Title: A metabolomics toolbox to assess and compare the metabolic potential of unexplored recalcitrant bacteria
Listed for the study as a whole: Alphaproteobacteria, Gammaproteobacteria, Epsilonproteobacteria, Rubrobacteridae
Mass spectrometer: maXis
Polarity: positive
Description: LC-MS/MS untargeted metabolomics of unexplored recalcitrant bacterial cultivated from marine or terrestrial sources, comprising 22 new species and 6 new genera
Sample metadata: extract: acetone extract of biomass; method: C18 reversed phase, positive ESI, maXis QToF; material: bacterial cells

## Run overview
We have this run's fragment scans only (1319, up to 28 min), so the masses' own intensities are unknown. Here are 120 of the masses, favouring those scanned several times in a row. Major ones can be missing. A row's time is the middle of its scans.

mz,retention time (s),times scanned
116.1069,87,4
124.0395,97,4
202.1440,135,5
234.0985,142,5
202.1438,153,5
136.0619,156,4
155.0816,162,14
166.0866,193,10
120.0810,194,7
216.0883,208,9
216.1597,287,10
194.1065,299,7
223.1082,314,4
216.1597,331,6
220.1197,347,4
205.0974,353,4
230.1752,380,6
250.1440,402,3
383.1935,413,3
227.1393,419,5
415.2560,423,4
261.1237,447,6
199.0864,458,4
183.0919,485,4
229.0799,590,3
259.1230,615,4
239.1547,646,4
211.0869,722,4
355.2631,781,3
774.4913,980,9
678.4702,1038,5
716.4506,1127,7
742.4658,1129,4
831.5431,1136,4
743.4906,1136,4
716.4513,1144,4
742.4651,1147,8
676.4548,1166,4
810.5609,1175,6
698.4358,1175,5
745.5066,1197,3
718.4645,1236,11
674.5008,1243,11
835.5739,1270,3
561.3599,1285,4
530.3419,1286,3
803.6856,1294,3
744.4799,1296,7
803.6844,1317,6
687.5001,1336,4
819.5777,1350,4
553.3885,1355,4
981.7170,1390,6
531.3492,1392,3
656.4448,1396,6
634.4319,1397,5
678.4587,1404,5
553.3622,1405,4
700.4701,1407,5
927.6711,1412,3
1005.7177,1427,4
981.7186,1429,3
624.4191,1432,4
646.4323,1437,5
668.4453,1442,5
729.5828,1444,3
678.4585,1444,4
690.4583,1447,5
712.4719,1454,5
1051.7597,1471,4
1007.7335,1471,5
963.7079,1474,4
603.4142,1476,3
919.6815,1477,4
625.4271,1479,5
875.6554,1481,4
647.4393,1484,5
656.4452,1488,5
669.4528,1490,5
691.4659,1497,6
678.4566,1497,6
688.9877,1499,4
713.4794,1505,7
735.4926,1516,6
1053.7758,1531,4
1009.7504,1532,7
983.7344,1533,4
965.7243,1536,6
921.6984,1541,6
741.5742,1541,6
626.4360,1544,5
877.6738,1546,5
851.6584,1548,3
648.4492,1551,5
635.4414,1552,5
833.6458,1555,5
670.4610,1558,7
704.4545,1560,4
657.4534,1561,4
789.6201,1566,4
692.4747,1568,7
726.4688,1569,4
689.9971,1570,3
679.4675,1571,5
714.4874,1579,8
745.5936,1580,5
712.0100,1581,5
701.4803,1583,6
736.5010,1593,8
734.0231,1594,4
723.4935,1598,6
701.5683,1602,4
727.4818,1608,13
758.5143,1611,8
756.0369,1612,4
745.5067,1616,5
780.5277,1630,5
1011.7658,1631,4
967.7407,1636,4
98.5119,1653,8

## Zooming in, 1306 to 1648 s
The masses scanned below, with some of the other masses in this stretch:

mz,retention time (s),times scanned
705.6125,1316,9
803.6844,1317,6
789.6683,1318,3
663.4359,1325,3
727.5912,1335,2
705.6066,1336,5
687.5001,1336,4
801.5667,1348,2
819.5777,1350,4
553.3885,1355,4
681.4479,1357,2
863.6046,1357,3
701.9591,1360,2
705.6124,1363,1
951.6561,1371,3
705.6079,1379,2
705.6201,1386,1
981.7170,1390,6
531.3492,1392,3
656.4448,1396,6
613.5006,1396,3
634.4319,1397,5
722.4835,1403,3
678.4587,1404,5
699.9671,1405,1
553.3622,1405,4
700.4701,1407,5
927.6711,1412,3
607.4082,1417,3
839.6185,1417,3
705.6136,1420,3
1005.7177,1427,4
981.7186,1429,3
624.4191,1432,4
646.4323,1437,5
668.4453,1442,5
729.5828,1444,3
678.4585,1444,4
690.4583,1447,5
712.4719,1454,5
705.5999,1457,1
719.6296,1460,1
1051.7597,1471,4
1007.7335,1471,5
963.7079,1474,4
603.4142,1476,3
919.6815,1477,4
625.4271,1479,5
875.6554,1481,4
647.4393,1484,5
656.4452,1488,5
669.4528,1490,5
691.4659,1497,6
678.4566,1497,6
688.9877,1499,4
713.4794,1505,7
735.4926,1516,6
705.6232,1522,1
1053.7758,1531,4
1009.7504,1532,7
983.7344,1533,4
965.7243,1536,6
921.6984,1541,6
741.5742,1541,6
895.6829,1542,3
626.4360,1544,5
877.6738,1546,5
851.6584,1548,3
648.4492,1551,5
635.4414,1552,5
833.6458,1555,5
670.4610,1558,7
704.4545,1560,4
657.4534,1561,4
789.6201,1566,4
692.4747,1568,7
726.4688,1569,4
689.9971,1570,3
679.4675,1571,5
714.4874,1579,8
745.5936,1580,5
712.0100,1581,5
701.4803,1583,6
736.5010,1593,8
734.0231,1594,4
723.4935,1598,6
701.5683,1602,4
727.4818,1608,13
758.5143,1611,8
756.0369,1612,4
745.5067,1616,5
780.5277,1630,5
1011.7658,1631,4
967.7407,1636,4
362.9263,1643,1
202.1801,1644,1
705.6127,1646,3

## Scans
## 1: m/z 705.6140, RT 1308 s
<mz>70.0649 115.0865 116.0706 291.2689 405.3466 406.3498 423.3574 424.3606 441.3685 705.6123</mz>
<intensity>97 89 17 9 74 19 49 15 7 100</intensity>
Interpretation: Likely formula C43H80N2O5 ([M+H]+, ion C43H81N2O5+). (p = 0.97). Class: Carboxylic acids and derivatives.
Peaks:
70.0649 C4H8N+
115.0865 C5H11N2O+
116.0706 C5H10NO2+
291.2689 C20H35O+
405.3466 C25H45N2O2+
423.3574 C25H47N2O3+
441.3685 C25H49N2O4+
705.6123 C43H81N2O5+ (precursor)
Chance of each structure for C43H80N2O5 [M+H]+:
CCCCCCCCC=CCCCCCCCC(=O)OC(CCCCCCCC=CCCCCCCCC)CC(=O)NC(CCCN)C(=O)O (in silico) 0.16
something else 0.84

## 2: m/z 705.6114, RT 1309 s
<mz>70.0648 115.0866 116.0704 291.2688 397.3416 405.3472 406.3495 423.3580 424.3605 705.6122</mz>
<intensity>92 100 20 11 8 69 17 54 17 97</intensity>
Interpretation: Likely formula C43H80N2O5 ([M+H]+, ion C43H81N2O5+). (p = 0.97). Class: Carboxylic acids and derivatives.
Peaks:
70.0648 C4H8N+
115.0866 C5H11N2O+
116.0704 C5H10NO2+
291.2688 C20H35O+
397.3416 C23H45N2O3+
405.3472 C25H45N2O2+
423.3580 C25H47N2O3+
705.6122 C43H81N2O5+ (precursor)
Chance of each structure for C43H80N2O5 [M+H]+:
CCCCCCCCC=CCCCCCCCC(=O)OC(CCCCCCCC=CCCCCCCCC)CC(=O)NC(CCCN)C(=O)O (in silico) 0.16
something else 0.84

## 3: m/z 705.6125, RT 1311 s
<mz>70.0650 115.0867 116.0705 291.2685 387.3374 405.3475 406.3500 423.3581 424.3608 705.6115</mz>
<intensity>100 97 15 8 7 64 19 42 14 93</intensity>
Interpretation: Likely formula C43H80N2O5 ([M+H]+, ion C43H81N2O5+). (p = 0.97). Class: Carboxylic acids and derivatives.
Peaks:
70.0650 C4H8N+
115.0867 C5H11N2O+
116.0705 C5H10NO2+
291.2685 C20H35O+
387.3374 C25H43N2O+
405.3475 C25H45N2O2+
423.3581 C25H47N2O3+
705.6115 C43H81N2O5+ (precursor)
Chance of each structure for C43H80N2O5 [M+H]+:
CCCCCCCCC=CCCCCCCCC(=O)OC(CCCCCCCC=CCCCCCCCC)CC(=O)NC(CCCN)C(=O)O (in silico) 0.16
something else 0.84

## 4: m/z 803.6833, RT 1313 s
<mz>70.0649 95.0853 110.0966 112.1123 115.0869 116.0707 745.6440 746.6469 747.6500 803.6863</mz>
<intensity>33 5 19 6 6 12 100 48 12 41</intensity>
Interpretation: Fragments with one fitting formula: 116.0707 C5H10NO2+, 115.0869 C5H11N2O+, 112.1123 C7H14N+, 110.0966 C7H12N+, 95.0853 C7H11+, 70.0649 C4H8N+. Often a marker: 70.0649 (proline immonium); isomers are possible. No formula scored well. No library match.

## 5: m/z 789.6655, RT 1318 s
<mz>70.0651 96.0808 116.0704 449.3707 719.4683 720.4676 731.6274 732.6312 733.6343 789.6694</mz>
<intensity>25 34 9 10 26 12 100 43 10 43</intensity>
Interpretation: Fragments with one fitting formula: 116.0704 C5H10NO2+, 96.0808 C6H10N+, 70.0651 C4H8N+. Often a marker: 70.0651 (proline immonium); isomers are possible. No formula scored well. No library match.

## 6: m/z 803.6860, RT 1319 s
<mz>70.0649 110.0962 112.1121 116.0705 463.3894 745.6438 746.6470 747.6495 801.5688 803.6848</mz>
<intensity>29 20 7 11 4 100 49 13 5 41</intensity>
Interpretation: Fragments with one fitting formula: 116.0705 C5H10NO2+, 112.1121 C7H14N+, 110.0962 C7H12N+, 70.0649 C4H8N+. Often a marker: 70.0649 (proline immonium); isomers are possible. No formula scored well. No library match.

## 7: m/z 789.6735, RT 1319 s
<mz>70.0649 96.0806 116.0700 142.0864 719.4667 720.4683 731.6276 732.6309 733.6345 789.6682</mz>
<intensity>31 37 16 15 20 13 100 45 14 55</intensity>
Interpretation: Fragments with one fitting formula: 116.0700 C5H10NO2+, 96.0806 C6H10N+, 70.0649 C4H8N+. Often a marker: 70.0649 (proline immonium); isomers are possible. No formula scored well. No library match.

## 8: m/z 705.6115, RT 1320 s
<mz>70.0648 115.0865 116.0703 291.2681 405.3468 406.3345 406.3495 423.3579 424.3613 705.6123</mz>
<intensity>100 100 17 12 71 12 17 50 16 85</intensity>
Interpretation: Likely formula C43H80N2O5 ([M+H]+, ion C43H81N2O5+). (p = 0.97). Class: Carboxylic acids and derivatives.
Peaks:
70.0648 C4H8N+
115.0865 C5H11N2O+
116.0703 C5H10NO2+
291.2681 C20H35O+
405.3468 C25H45N2O2+
423.3579 C25H47N2O3+
705.6123 C43H81N2O5+ (precursor)
Chance of each structure for C43H80N2O5 [M+H]+:
CCCCCCCCC=CCCCCCCCC(=O)OC(CCCCCCCC=CCCCCCCCC)CC(=O)NC(CCCN)C(=O)O (in silico) 0.16
something else 0.84

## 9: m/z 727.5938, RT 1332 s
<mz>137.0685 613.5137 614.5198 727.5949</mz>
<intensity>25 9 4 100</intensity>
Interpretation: Likely formula C43H80N2O5 ([M+Na]+, ion C43H80N2NaO5+). (p = 0.87). Class: Carboxylic acids and derivatives. Another ion of the same compound would help confirm this.
Peaks:
137.0685 C5H10N2NaO+
613.5137 C38H70NaO4+
727.5949 C43H80N2NaO5+ (precursor)

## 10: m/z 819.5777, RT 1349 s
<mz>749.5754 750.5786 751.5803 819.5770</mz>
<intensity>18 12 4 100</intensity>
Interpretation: Ion formula probably C42H84NaO13+. Another ion of the same compound would help confirm this. (p = 0.57).
Peaks:
749.5754 C41H81O11+ (CH3NaO2 lost)
819.5770 C42H84NaO13+ (precursor)

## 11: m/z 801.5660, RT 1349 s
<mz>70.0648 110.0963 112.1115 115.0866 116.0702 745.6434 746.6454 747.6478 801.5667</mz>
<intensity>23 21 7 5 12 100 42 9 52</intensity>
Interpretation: Fragments with one fitting formula: 116.0702 C5H10NO2+, 112.1115 C7H14N+, 110.0963 C7H12N+, 70.0648 C4H8N+. Often a marker: 70.0648 (proline immonium); isomers are possible. No formula scored well. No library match.

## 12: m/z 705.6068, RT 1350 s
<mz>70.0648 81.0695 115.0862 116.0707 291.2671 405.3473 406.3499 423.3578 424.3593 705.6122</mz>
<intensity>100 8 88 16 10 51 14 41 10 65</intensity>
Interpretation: Fragments with one fitting formula: 116.0707 C5H10NO2+, 115.0862 C5H11N2O+, 81.0695 C6H9+, 70.0648 C4H8N+. Often a marker: 70.0648 (proline immonium); isomers are possible. No formula scored well. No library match.

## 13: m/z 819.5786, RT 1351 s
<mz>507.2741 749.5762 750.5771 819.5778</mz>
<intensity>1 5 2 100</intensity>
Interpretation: Ion formula probably C42H84NaO13+. Another ion of the same compound would help confirm this. (p = 0.54).
Peaks:
749.5762 C41H81O11+ (CH3NaO2 lost)
819.5778 C42H84NaO13+ (precursor)

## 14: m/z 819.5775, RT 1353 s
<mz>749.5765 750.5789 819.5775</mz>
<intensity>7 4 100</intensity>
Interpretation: Ion formula probably C42H84NaO13+. Another ion of the same compound would help confirm this. (p = 0.52).
Peaks:
749.5765 C41H81O11+ (CH3NaO2 lost)
819.5775 C42H84NaO13+ (precursor)

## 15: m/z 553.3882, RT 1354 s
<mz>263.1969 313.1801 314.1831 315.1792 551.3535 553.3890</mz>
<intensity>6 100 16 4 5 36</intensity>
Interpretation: Likely formula C30H58O5S ([M+Na]+, ion C30H58NaO5S+). (p = 0.71).
Peaks:
263.1969 C15H28NaO2+
313.1801 C15H30NaO3S+
553.3890 C30H58NaO5S+ (precursor)
Chance of each structure for C30H58O5S [M+Na]+:
Didodecyl 3,3'-sulphinylbispropionate, CCCCCCCCCCCCOC(=O)CC[S+]([O-])CCC(=O)OCCCCCCCCCCCC 0.37
something else 0.63

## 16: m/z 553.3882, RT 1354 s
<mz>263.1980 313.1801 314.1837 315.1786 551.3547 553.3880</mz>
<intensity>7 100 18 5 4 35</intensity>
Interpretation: Likely formula C30H58O5S ([M+Na]+, ion C30H58NaO5S+). (p = 0.71).
Peaks:
263.1980 C15H28NaO2+
313.1801 C15H30NaO3S+
553.3880 C30H58NaO5S+ (precursor)
Chance of each structure for C30H58O5S [M+Na]+:
Didodecyl 3,3'-sulphinylbispropionate, CCCCCCCCCCCCOC(=O)CC[S+]([O-])CCC(=O)OCCCCCCCCCCCC 0.37
something else 0.63

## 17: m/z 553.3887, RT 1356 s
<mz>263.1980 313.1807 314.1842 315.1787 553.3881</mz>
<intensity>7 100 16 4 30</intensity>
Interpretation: Likely formula C30H58O5S ([M+Na]+, ion C30H58NaO5S+). (p = 0.71).
Peaks:
263.1980 C15H28NaO2+
313.1807 C15H30NaO3S+
553.3881 C30H58NaO5S+ (precursor)
Chance of each structure for C30H58O5S [M+Na]+:
Didodecyl 3,3'-sulphinylbispropionate, CCCCCCCCCCCCOC(=O)CC[S+]([O-])CCC(=O)OCCCCCCCCCCCC 0.37
something else 0.63

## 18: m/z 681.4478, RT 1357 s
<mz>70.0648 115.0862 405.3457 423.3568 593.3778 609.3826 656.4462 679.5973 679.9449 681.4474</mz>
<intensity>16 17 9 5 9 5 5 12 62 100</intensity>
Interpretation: Fragments with one fitting formula: 115.0862 C5H11N2O+, 70.0648 C4H8N+. Often a marker: 70.0648 (proline immonium); isomers are possible. No formula scored well. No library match.

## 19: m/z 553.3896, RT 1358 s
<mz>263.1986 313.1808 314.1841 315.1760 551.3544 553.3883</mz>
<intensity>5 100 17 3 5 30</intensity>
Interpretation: Likely formula C30H58O5S ([M+Na]+, ion C30H58NaO5S+). (p = 0.71).
Peaks:
263.1986 C15H28NaO2+
313.1808 C15H30NaO3S+
553.3883 C30H58NaO5S+ (precursor)
Chance of each structure for C30H58O5S [M+Na]+:
Didodecyl 3,3'-sulphinylbispropionate, CCCCCCCCCCCCOC(=O)CC[S+]([O-])CCC(=O)OCCCCCCCCCCCC 0.37
something else 0.63

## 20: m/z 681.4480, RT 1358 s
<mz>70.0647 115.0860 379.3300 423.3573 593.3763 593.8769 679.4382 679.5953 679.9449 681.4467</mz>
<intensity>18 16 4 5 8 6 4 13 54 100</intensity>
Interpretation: Fragments with one fitting formula: 115.0860 C5H11N2O+, 70.0647 C4H8N+. Often a marker: 70.0647 (proline immonium); isomers are possible. No formula scored well. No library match.

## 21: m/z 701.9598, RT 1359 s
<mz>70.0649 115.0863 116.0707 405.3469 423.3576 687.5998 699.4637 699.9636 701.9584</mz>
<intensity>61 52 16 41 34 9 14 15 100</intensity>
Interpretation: Fragments with one fitting formula: 116.0707 C5H10NO2+, 115.0863 C5H11N2O+, 70.0649 C4H8N+. Often a marker: 70.0649 (proline immonium); isomers are possible. No formula scored well. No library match.

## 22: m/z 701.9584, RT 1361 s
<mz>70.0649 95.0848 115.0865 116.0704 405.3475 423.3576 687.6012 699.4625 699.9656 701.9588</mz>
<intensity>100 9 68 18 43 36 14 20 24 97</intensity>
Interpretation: Fragments with one fitting formula: 116.0704 C5H10NO2+, 115.0865 C5H11N2O+, 95.0848 C7H11+, 70.0649 C4H8N+. Often a marker: 70.0649 (proline immonium); isomers are possible. No formula scored well. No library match.

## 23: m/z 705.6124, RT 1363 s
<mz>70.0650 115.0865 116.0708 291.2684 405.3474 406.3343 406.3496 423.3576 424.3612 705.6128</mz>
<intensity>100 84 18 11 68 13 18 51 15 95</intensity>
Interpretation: Likely formula C43H80N2O5 ([M+H]+, ion C43H81N2O5+). (p = 0.97).
Peaks:
70.0650 C4H8N+
115.0865 C5H11N2O+
116.0708 C5H10NO2+
291.2684 C20H35O+
405.3474 C25H45N2O2+
406.3343 C25H44NO3+
423.3576 C25H47N2O3+
705.6128 C43H81N2O5+ (precursor)
Chance of each structure for C43H80N2O5 [M+H]+:
CCCCCCCCC=CCCCCCCCC(=O)OC(CCCCCCCC=CCCCCCCCC)CC(=O)NC(CCCN)C(=O)O (in silico) 0.16
something else 0.84

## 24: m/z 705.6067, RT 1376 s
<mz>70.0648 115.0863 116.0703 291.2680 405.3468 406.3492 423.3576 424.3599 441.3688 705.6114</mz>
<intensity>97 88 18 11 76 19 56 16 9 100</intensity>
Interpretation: Fragments with one fitting formula: 116.0703 C5H10NO2+, 115.0863 C5H11N2O+, 70.0648 C4H8N+. Often a marker: 70.0648 (proline immonium); isomers are possible. No formula scored well. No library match.

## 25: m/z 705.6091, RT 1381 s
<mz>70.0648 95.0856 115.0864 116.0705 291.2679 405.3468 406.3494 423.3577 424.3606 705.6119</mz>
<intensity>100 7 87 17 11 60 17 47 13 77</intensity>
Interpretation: Fragments with one fitting formula: 116.0705 C5H10NO2+, 115.0864 C5H11N2O+, 95.0856 C7H11+, 70.0648 C4H8N+. Often a marker: 70.0648 (proline immonium); isomers are possible. No formula scored well. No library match.

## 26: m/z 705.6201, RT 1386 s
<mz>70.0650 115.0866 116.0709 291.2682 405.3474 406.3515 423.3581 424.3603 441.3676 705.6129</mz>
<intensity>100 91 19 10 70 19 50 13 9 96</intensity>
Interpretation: Likely formula C43H80N2O5 ([M+H]+, ion C43H81N2O5+). (p = 0.97). Class: Carboxylic acids and derivatives.
Peaks:
70.0650 C4H8N+
115.0866 C5H11N2O+
116.0709 C5H10NO2+
291.2682 C20H35O+
405.3474 C25H45N2O2+
423.3581 C25H47N2O3+
441.3676 C25H49N2O4+
705.6129 C43H81N2O5+ (precursor)
Chance of each structure for C43H80N2O5 [M+H]+:
CCCCCCCCC=CCCCCCCCC(=O)OC(CCCCCCCC=CCCCCCCCC)CC(=O)NC(CCCN)C(=O)O (in silico) 0.16
something else 0.84

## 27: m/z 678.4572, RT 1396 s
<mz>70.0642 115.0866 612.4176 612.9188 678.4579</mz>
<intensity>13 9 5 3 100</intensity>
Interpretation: Ion formula probably C39H60N5O5+. A better scan would help confirm this.

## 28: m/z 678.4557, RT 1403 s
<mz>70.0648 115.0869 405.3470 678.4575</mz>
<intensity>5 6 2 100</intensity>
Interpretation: Ion formula probably C39H60N5O5+. A better scan would help confirm this. (p = 0.70).
Peaks:
70.0648 C4H8N+
115.0869 C5H11N2O+
405.3470 C25H45N2O2+
678.4575 C39H60N5O5+ (precursor)

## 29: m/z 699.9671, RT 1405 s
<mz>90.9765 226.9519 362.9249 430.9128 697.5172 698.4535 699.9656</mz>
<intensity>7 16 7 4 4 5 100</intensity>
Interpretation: Likely inorganic or metal-containing ion. (p = 0.80)

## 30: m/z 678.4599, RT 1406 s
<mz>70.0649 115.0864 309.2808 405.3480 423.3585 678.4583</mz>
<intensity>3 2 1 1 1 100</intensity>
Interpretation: Ion formula probably C39H60N5O5+. (p = 0.72).
Peaks:
70.0649 C4H8N+
115.0864 C5H11N2O+
309.2808 C20H37O2+
405.3480 C25H45N2O2+
423.3585 C25H47N2O3+
678.4583 C39H60N5O5+ (precursor)

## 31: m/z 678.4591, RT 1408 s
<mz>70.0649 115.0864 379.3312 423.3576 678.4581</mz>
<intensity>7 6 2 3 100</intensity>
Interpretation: Ion formula probably C39H60N5O5+. A better scan would help confirm this. (p = 0.70).
Peaks:
70.0649 C4H8N+
115.0864 C5H11N2O+
379.3312 C23H43N2O2+
423.3576 C25H47N2O3+
678.4581 C39H60N5O5+ (precursor)

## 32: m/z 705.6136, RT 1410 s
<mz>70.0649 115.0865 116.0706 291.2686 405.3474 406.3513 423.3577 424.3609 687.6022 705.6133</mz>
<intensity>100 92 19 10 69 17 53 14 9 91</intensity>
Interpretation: Likely formula C43H80N2O5 ([M+H]+, ion C43H81N2O5+). (p = 0.97).
Peaks:
70.0649 C4H8N+
115.0865 C5H11N2O+
116.0706 C5H10NO2+
291.2686 C20H35O+
405.3474 C25H45N2O2+
423.3577 C25H47N2O3+
687.6022 C43H79N2O4+ (H2O lost)
705.6133 C43H81N2O5+ (precursor)
Chance of each structure for C43H80N2O5 [M+H]+:
CCCCCCCCC=CCCCCCCCC(=O)OC(CCCCCCCC=CCCCCCCCC)CC(=O)NC(CCCN)C(=O)O (in silico) 0.16
something else 0.84

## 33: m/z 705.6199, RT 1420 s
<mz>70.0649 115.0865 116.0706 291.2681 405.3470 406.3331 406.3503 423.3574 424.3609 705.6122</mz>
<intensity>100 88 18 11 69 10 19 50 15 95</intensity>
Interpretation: Likely formula C43H80N2O5 ([M+H]+, ion C43H81N2O5+). (p = 0.97). Class: Carboxylic acids and derivatives.
Peaks:
70.0649 C4H8N+
115.0865 C5H11N2O+
116.0706 C5H10NO2+
291.2681 C20H35O+
405.3470 C25H45N2O2+
406.3331 C25H44NO3+
423.3574 C25H47N2O3+
705.6122 C43H81N2O5+ (precursor)
Chance of each structure for C43H80N2O5 [M+H]+:
CCCCCCCCC=CCCCCCCCC(=O)OC(CCCCCCCC=CCCCCCCCC)CC(=O)NC(CCCN)C(=O)O (in silico) 0.16
something else 0.84

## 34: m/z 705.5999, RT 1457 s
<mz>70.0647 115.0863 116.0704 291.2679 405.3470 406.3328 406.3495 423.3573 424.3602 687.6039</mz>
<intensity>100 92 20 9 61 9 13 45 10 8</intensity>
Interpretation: Fragments with one fitting formula: 116.0704 C5H10NO2+, 115.0863 C5H11N2O+, 70.0647 C4H8N+. Often a marker: 70.0647 (proline immonium); isomers are possible. No formula scored well. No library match.

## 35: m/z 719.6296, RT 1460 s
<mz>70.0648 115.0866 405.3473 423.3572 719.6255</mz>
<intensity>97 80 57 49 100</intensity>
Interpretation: Ion formula probably C44H83N2O5+. (p = 0.84). Class: Carboxylic acids and derivatives.
Peaks:
70.0648 C4H8N+
115.0866 C5H11N2O+
405.3473 C25H45N2O2+
423.3572 C25H47N2O3+
719.6255 C44H83N2O5+ (precursor)
Chance of each structure for C44H82N2O5 [M+H]+:
CCCCCC=CCC=CCCCCCCCCCC(=O)OC(CCCCCCCCCC)CCCCCCCC(=O)NC(CCCN)C(=O)O 0.06
CCCCCC=CCC=CCCCCCCCCCCCC(=O)OC(CCCCCCCC)CCCCCCCC(=O)NC(CCCN)C(=O)O 0.04
CCCCC=CCC=CCCCCCCCC(=O)OC(CCCCCCCCCCCCC)CCCCCCCC(=O)NC(CCCN)C(=O)O 0.04
something else 0.86

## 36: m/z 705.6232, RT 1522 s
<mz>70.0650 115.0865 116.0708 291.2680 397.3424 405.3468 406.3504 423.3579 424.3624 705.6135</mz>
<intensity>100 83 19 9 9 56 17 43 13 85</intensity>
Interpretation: Fragments with one fitting formula: 116.0708 C5H10NO2+, 115.0865 C5H11N2O+, 70.0650 C4H8N+. Often a marker: 70.0650 (proline immonium); isomers are possible. No formula scored well. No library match.

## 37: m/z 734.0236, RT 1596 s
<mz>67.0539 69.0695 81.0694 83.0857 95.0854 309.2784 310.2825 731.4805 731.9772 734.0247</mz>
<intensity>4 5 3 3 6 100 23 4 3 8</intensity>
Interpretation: Fragments with one fitting formula: 95.0854 C7H11+, 69.0695 C5H9+. No formula scored well. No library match.

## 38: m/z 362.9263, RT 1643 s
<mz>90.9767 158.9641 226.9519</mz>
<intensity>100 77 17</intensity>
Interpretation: Likely salt cluster ion. (p = 0.94)

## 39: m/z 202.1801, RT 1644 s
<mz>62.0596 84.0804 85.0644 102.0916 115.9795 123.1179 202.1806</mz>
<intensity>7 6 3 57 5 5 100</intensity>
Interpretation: Likely 4-Hydroxy-1-(2-hydroxyethyl)-2,2,6,6-tetramethylpiperidine, CC1(C)CC(O)CC(C)(C)N1CCO (C11H23NO2, [M+H]+). (p = 0.76). Class: Piperidines.
Peaks:
62.0596 C2H8NO+
84.0804 C5H10N+ tetrahydropyridinium (piperidine type)
85.0644 C5H9O+
102.0916 C5H12NO+
123.1179 C9H15+
202.1806 C11H24NO2+ (precursor)
Chance of each structure for C11H23NO2 [M+H]+:
4-Hydroxy-1-(2-hydroxyethyl)-2,2,6,6-tetramethylpiperidine, CC1(C)CC(O)CC(C)(C)N1CCO 0.76
1-hydroxy-2,2,6-trimethyl-6-propylpiperidin-4-ol, CCCC1(C)CC(O)CC(C)(C)N1O 0.03
something else 0.21

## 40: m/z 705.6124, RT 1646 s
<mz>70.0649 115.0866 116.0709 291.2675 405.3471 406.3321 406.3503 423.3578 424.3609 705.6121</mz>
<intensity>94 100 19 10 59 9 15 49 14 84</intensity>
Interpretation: Likely formula C43H80N2O5 ([M+H]+, ion C43H81N2O5+). (p = 0.97). Class: Carboxylic acids and derivatives.
Peaks:
70.0649 C4H8N+
115.0866 C5H11N2O+
116.0709 C5H10NO2+
291.2675 C20H35O+
405.3471 C25H45N2O2+
406.3321 C25H44NO3+
423.3578 C25H47N2O3+
705.6121 C43H81N2O5+ (precursor)
Chance of each structure for C43H80N2O5 [M+H]+:
CCCCCCCCC=CCCCCCCCC(=O)OC(CCCCCCCC=CCCCCCCCC)CC(=O)NC(CCCN)C(=O)O (in silico) 0.16
something else 0.84

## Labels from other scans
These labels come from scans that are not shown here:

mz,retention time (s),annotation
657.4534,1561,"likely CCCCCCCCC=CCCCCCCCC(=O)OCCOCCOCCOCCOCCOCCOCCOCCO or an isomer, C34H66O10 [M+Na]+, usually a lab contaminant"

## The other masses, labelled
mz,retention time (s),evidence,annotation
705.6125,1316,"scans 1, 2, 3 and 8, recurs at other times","probably C43H80N2O5 [M+H]+ (perhaps background, or a peak's tail)"
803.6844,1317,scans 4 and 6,no label
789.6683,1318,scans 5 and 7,no label
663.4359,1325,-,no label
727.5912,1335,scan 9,probably C43H80N2O5 [M+Na]+
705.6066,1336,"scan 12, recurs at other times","no label (perhaps background, or a peak's tail)"
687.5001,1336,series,"likely a PEG-type polymer or detergent, in a series 44.026 Da apart in neutral mass"
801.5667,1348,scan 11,no label
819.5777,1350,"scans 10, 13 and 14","tentatively C42H84NaO13+, in a PEG-type series, so probably a contaminant"
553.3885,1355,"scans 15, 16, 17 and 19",probably C30H58O5S [M+Na]+
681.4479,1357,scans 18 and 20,no label
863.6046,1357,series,"likely a PEG-type polymer or detergent, in a series 44.026 Da apart in neutral mass"
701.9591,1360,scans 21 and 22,no label
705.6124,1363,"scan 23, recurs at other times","probably C43H80N2O5 [M+H]+ (perhaps background, or a peak's tail)"
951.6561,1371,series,"likely a PEG-type polymer or detergent, in a series 44.026 Da apart in neutral mass"
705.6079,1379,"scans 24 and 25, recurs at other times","no label (perhaps background, or a peak's tail)"
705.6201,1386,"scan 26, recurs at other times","probably C43H80N2O5 [M+H]+ (perhaps background, or a peak's tail)"
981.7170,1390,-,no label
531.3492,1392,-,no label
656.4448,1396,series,"likely a PEG-type polymer or detergent, in a series 44.026 Da apart in neutral mass"
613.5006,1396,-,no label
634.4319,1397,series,"likely a PEG-type polymer or detergent, in a series 44.026 Da apart in neutral mass"
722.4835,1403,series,"likely a PEG-type polymer or detergent, in a series 44.026 Da apart in neutral mass"
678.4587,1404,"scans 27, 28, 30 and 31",tentatively C39H60N5O5+
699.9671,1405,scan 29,probably an inorganic or metal-containing ion
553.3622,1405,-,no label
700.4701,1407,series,"likely a PEG-type polymer or detergent, in a series 44.026 Da apart in neutral mass"
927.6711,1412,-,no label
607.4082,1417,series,"likely a PEG-type polymer or detergent, in a series 44.026 Da apart in neutral mass"
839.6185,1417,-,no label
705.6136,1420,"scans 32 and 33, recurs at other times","probably C43H80N2O5 [M+H]+ (perhaps background, or a peak's tail)"
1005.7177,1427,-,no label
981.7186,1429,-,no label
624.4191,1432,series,"likely a PEG-type polymer or detergent, in a series 44.026 Da apart in neutral mass"
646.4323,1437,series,"likely a PEG-type polymer or detergent, in a series 44.026 Da apart in neutral mass"
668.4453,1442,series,"likely a PEG-type polymer or detergent, in a series 44.026 Da apart in neutral mass"
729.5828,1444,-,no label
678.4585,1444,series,"likely a PEG-type polymer or detergent, in a series 44.026 Da apart in neutral mass"
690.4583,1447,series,"likely a PEG-type polymer or detergent, in a series 44.026 Da apart in neutral mass"
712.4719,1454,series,"likely a PEG-type polymer or detergent, in a series 44.026 Da apart in neutral mass"
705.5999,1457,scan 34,no label
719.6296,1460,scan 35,tentatively C44H83N2O5+
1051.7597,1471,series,"likely a PEG-type polymer or detergent, in a series 44.026 Da apart in neutral mass"
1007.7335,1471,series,"likely a PEG-type polymer or detergent, in a series 44.026 Da apart in neutral mass"
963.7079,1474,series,"likely a PEG-type polymer or detergent, in a series 44.026 Da apart in neutral mass"
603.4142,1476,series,"likely a PEG-type polymer or detergent, in a series 44.026 Da apart in neutral mass"
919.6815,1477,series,"likely a PEG-type polymer or detergent, in a series 44.026 Da apart in neutral mass"
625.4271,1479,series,"likely a PEG-type polymer or detergent, in a series 44.026 Da apart in neutral mass"
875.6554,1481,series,"likely a PEG-type polymer or detergent, in a series 44.026 Da apart in neutral mass"
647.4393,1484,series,"likely a PEG-type polymer or detergent, in a series 44.026 Da apart in neutral mass"
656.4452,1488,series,"likely a PEG-type polymer or detergent, in a series 44.026 Da apart in neutral mass"
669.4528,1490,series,"likely a PEG-type polymer or detergent, in a series 44.026 Da apart in neutral mass"
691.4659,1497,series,"likely a PEG-type polymer or detergent, in a series 44.026 Da apart in neutral mass"
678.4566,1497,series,"likely a PEG-type polymer or detergent, in a series 44.026 Da apart in neutral mass"
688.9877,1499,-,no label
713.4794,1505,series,"likely a PEG-type polymer or detergent, in a series 44.026 Da apart in neutral mass"
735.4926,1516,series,"likely a PEG-type polymer or detergent, in a series 44.026 Da apart in neutral mass"
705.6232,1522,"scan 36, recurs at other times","no label (perhaps background, or a peak's tail)"
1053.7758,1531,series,"likely a PEG-type polymer or detergent, in a series 44.026 Da apart in neutral mass"
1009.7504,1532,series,"likely a PEG-type polymer or detergent, in a series 44.026 Da apart in neutral mass"
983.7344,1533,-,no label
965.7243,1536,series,"likely a PEG-type polymer or detergent, in a series 44.026 Da apart in neutral mass"
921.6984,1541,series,"likely a PEG-type polymer or detergent, in a series 44.026 Da apart in neutral mass"
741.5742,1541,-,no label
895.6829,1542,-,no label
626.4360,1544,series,"likely a PEG-type polymer or detergent, in a series 44.026 Da apart in neutral mass"
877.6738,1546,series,"likely a PEG-type polymer or detergent, in a series 44.026 Da apart in neutral mass"
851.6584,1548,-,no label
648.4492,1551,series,"likely a PEG-type polymer or detergent, in a series 44.026 Da apart in neutral mass"
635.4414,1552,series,"likely a PEG-type polymer or detergent, in a series 44.026 Da apart in neutral mass"
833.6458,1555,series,"likely a PEG-type polymer or detergent, in a series 44.026 Da apart in neutral mass"
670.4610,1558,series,"likely a PEG-type polymer or detergent, in a series 44.026 Da apart in neutral mass"
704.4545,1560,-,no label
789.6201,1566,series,"likely a PEG-type polymer or detergent, in a series 44.026 Da apart in neutral mass"
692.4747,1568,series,"likely a PEG-type polymer or detergent, in a series 44.026 Da apart in neutral mass"
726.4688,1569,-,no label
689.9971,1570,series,"likely a PEG-type polymer or detergent, in a series 44.026 Da apart in neutral mass"
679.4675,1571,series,"likely a PEG-type polymer or detergent, in a series 44.026 Da apart in neutral mass"
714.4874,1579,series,"likely a PEG-type polymer or detergent, in a series 44.026 Da apart in neutral mass"
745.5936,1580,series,"likely a PEG-type polymer or detergent, in a series 44.026 Da apart in neutral mass"
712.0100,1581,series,"likely a PEG-type polymer or detergent, in a series 44.026 Da apart in neutral mass"
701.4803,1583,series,"likely a PEG-type polymer or detergent, in a series 44.026 Da apart in neutral mass"
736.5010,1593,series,"likely a PEG-type polymer or detergent, in a series 44.026 Da apart in neutral mass"
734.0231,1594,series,"likely a PEG-type polymer or detergent, in a series 44.026 Da apart in neutral mass"
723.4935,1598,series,"likely a PEG-type polymer or detergent, in a series 44.026 Da apart in neutral mass"
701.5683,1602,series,"likely a PEG-type polymer or detergent, in a series 44.026 Da apart in neutral mass"
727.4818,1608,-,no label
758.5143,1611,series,"likely a PEG-type polymer or detergent, in a series 44.026 Da apart in neutral mass"
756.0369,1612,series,"likely a PEG-type polymer or detergent, in a series 44.026 Da apart in neutral mass"
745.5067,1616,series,"likely a PEG-type polymer or detergent, in a series 44.026 Da apart in neutral mass"
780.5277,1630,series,"likely a PEG-type polymer or detergent, in a series 44.026 Da apart in neutral mass"
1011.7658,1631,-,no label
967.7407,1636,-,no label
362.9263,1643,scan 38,probably a salt cluster ion
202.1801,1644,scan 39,"likely 4-Hydroxy-1-(2-hydroxyethyl)-2,2,6,6-tetramethylpiperidine, C11H23NO2 [M+H]+, usually a lab contaminant"
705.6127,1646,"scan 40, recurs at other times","probably C43H80N2O5 [M+H]+ (perhaps background, or a peak's tail)"